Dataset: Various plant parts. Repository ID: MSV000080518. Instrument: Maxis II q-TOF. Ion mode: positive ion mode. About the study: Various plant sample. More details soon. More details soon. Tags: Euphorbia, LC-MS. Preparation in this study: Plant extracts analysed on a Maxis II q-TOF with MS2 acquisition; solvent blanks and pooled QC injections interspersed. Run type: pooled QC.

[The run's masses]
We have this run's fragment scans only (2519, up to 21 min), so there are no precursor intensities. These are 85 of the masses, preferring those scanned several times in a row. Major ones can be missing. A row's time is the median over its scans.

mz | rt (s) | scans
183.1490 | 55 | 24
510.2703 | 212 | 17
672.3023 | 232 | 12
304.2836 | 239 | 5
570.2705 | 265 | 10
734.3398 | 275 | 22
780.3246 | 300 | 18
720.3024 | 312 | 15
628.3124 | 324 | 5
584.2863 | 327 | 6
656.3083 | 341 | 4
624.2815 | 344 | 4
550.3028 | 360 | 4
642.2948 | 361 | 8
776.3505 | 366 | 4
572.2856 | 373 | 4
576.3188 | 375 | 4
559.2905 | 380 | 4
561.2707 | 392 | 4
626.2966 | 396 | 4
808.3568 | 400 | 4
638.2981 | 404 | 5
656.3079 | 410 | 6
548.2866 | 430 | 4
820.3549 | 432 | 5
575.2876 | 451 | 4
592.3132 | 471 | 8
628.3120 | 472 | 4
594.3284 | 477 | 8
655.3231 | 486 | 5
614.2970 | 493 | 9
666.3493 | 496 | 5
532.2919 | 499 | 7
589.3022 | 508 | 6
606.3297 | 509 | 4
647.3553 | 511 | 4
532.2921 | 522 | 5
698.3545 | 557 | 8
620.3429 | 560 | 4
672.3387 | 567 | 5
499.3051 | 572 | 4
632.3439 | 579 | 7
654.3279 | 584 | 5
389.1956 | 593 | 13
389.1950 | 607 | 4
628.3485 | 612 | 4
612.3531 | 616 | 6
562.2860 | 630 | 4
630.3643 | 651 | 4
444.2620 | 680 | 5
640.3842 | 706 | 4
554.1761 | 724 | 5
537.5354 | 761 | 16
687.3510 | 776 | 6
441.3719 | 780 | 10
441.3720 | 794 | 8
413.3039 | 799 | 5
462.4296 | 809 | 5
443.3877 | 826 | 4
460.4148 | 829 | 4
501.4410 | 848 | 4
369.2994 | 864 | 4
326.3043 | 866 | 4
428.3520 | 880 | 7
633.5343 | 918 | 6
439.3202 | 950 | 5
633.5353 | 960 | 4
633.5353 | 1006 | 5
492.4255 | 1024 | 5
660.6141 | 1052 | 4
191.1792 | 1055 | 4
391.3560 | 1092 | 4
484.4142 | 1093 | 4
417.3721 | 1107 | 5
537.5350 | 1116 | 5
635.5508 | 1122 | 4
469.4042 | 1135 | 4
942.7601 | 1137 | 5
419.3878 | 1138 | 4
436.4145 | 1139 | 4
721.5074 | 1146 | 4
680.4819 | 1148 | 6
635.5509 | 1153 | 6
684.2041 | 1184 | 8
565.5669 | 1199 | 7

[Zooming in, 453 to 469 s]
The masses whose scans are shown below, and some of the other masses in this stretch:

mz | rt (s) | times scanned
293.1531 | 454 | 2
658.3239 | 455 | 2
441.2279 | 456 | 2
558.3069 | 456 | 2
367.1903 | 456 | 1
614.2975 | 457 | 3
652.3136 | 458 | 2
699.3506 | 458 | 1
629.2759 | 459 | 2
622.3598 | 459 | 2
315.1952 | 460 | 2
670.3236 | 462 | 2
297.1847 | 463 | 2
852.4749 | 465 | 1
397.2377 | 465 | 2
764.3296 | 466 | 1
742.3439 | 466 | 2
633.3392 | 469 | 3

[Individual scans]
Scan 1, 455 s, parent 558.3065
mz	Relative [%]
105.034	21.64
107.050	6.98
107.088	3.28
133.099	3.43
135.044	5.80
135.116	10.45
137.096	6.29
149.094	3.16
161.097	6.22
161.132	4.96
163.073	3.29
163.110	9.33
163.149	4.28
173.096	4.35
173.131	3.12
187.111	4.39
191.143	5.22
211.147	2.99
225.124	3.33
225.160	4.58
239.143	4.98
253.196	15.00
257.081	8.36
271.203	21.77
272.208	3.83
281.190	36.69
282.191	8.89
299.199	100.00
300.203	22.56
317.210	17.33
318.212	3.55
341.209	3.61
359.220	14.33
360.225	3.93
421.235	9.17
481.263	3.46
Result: Fragments: 299.199 C20H27O2+, 281.190 C20H25O+, 271.203 C19H27O+, 105.034 C7H5O+. Likely formula C31H40O8 ([M+NH4]+, ion C31H44NO8+).

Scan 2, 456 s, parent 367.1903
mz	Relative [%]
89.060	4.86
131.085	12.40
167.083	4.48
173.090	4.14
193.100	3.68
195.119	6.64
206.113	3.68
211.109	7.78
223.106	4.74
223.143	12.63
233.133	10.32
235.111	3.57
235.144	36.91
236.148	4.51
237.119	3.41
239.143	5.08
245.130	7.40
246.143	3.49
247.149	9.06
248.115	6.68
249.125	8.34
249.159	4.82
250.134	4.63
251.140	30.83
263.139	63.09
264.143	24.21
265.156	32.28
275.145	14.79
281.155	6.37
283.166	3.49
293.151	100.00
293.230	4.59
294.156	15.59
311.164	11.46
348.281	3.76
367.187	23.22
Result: Assigned product ions: 293.151 C20H21O2+, 275.145 C20H19O+, 265.156 C19H21O+, 251.140 C18H19O+. Composition C23H27O4+; not identified further.

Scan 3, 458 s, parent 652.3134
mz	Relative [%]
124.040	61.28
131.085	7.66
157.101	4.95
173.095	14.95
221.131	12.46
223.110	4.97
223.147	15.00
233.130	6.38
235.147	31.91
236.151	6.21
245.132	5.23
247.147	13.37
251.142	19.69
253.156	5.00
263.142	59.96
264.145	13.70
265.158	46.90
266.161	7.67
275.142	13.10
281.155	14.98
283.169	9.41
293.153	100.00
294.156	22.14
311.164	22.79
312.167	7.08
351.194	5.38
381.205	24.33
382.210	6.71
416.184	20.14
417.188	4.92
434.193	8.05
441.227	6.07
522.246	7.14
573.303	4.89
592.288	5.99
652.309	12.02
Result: Likely formula C36H45NO10 ([M+H]+, ion C36H46NO10+). This scan alone may not settle the call.
Chance of each structure for C36H45NO10 [M+H]+:
- C=C(C)C1C=CC(OC(=O)c2cccnc2)C23COC(C)(C(=O)C4(OC(C)=O)CC(C)C(OC(=O)CCC)C4C2OC(=O)CCC)C13, p=0.11
- something else, p=0.89

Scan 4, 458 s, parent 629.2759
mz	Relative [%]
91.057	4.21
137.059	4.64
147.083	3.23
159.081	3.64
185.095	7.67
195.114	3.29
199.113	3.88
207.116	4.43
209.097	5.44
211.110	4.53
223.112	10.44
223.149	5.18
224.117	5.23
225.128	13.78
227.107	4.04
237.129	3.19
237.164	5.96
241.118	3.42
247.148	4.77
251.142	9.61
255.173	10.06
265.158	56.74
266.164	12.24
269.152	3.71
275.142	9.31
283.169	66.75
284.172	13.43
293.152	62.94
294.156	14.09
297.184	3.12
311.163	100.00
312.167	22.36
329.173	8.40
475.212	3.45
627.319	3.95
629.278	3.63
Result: Assigned product ions: 311.163 C20H23O3+, 293.152 C20H21O2+, 283.169 C19H23O2+. Level 3: C37H40O9 | [M+H]+ | Resiniferatoxin or isomer | C=C(C)C12CC(C)C34OC(Cc5ccccc5)(OC1C3C=C(COC(=O)Cc1ccc(O)c(OC)c1)CC1(O)C(=O)C(C)=CC14)O2

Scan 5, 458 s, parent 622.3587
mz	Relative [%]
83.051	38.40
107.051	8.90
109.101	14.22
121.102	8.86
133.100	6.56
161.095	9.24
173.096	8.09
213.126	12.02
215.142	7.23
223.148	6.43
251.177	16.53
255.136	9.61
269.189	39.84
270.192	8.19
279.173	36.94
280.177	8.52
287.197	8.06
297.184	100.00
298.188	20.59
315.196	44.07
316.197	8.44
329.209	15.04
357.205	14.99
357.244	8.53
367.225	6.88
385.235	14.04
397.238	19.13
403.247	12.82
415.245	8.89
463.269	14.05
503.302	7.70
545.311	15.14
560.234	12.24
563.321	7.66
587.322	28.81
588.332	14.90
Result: Assigned product ions: 315.196 C20H27O3+, 297.184 C20H25O2+. Likely formula C33H48O10 ([M+NH4]+, ion C33H52NO10+).

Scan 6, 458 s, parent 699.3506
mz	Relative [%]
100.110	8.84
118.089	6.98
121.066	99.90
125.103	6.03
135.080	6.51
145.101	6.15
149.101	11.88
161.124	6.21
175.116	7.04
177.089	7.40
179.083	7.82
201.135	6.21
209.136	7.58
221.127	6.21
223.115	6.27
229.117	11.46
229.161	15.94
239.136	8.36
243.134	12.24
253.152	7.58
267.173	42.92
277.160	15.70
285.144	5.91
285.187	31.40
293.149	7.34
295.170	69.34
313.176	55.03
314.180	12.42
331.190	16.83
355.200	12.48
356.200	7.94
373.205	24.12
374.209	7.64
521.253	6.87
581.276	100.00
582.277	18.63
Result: Composition C37H51N2O11+; not identified further. This ion alone may not settle the call.

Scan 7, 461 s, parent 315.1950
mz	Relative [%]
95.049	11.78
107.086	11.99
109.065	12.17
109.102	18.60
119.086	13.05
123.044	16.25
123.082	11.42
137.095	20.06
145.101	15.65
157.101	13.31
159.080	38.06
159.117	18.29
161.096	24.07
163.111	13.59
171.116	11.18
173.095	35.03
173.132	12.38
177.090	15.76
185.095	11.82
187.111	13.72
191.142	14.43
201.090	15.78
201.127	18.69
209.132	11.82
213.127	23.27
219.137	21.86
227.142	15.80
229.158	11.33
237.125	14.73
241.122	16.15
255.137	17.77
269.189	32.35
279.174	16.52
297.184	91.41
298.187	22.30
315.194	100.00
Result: Assigned ions: 297.184 C20H25O2+, 269.189 C19H25O+, 173.095 C12H13O+, 159.080 C11H11O+. Composition C20H27O3+; not identified further.

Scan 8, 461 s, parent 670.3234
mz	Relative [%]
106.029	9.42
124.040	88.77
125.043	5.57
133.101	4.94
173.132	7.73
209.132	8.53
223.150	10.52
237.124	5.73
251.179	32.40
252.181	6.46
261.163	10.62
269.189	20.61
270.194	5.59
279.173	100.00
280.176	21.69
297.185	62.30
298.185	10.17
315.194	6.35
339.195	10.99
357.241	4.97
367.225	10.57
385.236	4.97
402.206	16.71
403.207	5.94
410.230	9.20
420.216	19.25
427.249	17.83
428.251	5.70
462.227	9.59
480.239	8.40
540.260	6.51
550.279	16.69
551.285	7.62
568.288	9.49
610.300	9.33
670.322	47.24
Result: Likely formula C36H47NO11 ([M+H]+, ion C36H48NO11+).

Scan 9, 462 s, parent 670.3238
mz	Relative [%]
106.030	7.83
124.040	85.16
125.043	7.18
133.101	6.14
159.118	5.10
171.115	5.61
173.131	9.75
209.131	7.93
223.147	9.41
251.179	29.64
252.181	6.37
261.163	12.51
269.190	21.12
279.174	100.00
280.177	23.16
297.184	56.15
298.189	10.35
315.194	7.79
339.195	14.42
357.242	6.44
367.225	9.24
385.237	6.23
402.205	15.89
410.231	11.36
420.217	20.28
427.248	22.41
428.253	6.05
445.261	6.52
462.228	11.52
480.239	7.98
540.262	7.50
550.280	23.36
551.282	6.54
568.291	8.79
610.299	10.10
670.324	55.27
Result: Assigned ions: 279.174 C20H23O+, 124.040 C6H6NO2+. Likely formula C36H47NO11 ([M+H]+, ion C36H48NO11+).

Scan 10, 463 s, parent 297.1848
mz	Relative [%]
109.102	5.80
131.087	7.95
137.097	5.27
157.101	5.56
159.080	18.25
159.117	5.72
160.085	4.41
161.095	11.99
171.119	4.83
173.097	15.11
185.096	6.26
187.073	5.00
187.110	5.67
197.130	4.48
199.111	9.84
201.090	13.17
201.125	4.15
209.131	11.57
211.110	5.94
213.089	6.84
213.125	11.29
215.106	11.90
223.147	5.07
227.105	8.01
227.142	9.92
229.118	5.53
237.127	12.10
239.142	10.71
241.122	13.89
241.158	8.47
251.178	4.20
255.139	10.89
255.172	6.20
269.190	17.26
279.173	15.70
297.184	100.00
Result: Peaks explained: 279.173 C20H23O+, 269.190 C19H25O+, 159.080 C11H11O+. Composition C20H25O2+; not identified further. May be an in-source fragment.

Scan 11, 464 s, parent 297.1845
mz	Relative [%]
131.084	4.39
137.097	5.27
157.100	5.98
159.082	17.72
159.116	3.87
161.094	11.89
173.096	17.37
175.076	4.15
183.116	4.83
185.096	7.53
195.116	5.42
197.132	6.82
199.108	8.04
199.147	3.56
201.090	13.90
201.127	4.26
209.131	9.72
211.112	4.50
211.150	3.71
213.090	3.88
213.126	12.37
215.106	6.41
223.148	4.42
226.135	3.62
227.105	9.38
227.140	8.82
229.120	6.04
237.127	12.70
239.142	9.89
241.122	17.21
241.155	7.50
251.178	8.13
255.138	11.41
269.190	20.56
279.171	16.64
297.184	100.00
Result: Peaks explained: 269.190 C19H25O+, 241.122 C16H17O2+, 173.096 C12H13O+, 159.082 C11H11O+. Composition C20H25O2+; not identified further. May be an in-source fragment.

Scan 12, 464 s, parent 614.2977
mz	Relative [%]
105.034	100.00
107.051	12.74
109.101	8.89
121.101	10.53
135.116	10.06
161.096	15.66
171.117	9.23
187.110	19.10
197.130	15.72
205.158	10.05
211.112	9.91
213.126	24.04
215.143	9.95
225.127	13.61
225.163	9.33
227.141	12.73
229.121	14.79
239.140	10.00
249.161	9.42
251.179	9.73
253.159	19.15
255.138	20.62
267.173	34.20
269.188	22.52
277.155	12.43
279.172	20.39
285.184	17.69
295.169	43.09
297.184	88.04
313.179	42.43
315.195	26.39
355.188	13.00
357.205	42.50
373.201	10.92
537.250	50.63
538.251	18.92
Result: Assigned ions: 537.250 C31H37O8+, 357.205 C22H29O4+, 313.179 C20H25O3+, 297.184 C20H25O2+, 295.169 C20H23O2+, 105.034 C7H5O+. Likely formula C33H40O10 ([M+NH4]+, ion C33H44NO10+).

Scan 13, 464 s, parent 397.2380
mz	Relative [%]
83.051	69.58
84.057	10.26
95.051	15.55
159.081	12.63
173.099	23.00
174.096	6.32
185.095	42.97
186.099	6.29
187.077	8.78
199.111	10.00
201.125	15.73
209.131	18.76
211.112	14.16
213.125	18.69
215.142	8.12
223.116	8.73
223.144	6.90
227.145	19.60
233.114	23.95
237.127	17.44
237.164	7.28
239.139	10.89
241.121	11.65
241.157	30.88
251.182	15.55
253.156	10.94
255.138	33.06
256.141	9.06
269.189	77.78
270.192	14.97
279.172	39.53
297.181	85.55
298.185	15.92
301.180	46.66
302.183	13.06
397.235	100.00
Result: Fragment formulas: 297.181 C20H25O2+, 269.189 C19H25O+, 83.051 C5H7O+. Composition C25H33O4+; not identified further.
Chance of each structure for C25H34O5 [M+H-H2O]+:
- CC(C)=CCCC1(C)C=CC(OC(=O)C=C(C)C)C(C)(O)C=CC(=O)C(C=O)=CC1, p=0.10
- something else, p=0.90

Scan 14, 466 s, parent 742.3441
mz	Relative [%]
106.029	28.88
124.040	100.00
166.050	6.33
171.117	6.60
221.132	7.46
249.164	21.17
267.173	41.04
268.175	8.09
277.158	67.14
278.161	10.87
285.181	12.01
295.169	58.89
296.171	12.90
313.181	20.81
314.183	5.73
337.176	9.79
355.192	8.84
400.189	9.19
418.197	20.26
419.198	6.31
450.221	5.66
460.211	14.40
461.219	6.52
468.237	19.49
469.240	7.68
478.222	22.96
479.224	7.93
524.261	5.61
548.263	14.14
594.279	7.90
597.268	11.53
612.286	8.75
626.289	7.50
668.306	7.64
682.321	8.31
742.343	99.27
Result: Peaks explained: 295.169 C20H23O2+, 277.158 C20H21O+, 124.040 C6H6NO2+. Likely formula C39H51NO13 ([M+H]+, ion C39H52NO13+).

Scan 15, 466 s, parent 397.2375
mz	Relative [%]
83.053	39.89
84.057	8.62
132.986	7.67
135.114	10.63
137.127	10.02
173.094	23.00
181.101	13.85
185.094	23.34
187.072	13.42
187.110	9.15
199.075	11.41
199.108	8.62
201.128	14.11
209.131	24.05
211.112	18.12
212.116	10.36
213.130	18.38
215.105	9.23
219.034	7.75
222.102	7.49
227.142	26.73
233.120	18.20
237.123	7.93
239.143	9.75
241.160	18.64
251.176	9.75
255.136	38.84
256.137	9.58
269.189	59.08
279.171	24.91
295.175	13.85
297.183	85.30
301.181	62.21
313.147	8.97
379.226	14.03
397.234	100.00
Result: Peaks explained: 301.181 C19H25O3+, 297.183 C20H25O2+, 269.189 C19H25O+, 255.136 C17H19O2+. Composition C25H33O4+; not identified further.

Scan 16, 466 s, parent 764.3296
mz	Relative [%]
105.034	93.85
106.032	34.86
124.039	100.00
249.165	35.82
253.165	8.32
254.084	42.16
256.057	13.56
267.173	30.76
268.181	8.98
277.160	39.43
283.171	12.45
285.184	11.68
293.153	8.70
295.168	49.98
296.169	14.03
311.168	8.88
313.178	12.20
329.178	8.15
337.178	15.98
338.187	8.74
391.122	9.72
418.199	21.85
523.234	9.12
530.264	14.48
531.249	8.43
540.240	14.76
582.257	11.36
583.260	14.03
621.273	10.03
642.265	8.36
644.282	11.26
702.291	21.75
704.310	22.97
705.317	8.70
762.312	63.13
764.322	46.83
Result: Appears at about the same time as scan 14, and together they fit one molecule, C39H51NO13, as [M+H]+ there and [M+Na]+ here. The ion is then C39H51NNaO13+.

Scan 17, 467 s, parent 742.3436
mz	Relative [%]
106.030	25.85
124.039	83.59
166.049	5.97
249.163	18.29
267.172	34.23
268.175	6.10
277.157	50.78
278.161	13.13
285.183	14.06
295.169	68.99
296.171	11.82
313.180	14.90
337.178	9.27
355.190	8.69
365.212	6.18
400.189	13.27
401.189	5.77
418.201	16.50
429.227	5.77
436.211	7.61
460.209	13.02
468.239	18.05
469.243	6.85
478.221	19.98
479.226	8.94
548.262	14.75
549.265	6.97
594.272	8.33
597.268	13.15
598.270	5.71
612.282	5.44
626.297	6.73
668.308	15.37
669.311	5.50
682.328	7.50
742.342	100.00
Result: Peaks explained: 295.169 C20H23O2+, 124.039 C6H6NO2+. Likely formula C39H51NO13 ([M+H]+, ion C39H52NO13+).

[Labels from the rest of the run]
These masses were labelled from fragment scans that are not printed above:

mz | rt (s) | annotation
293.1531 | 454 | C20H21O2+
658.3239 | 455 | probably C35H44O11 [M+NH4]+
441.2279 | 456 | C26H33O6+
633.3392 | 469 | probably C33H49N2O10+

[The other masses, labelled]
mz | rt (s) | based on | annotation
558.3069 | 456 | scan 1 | probably C31H40O8 [M+NH4]+
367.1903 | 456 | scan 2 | C23H27O4+
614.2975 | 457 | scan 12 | probably C33H40O10 [M+NH4]+
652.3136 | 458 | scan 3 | probably C36H45NO10 [M+H]+
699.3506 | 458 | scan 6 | probably C37H51N2O11+
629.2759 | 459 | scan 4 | tentatively Resiniferatoxin or an isomer, C37H40O9 [M+H]+
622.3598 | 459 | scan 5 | probably C33H48O10 [M+NH4]+
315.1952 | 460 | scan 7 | C20H27O3+
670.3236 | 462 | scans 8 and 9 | probably C36H47NO11 [M+H]+
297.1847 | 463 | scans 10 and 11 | C20H25O2+
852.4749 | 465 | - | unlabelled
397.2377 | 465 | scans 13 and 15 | C25H33O4+
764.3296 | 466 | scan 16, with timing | probably [M+Na]+ of the molecule that gives 742.3439 (C39H51NO13)
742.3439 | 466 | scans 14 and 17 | probably C39H51NO13 [M+H]+

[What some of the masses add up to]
- At 466 s, 2 masses probably come from one molecule, C39H51NO13: 742.3439 [M+H]+ and 764.3296 [M+Na]+.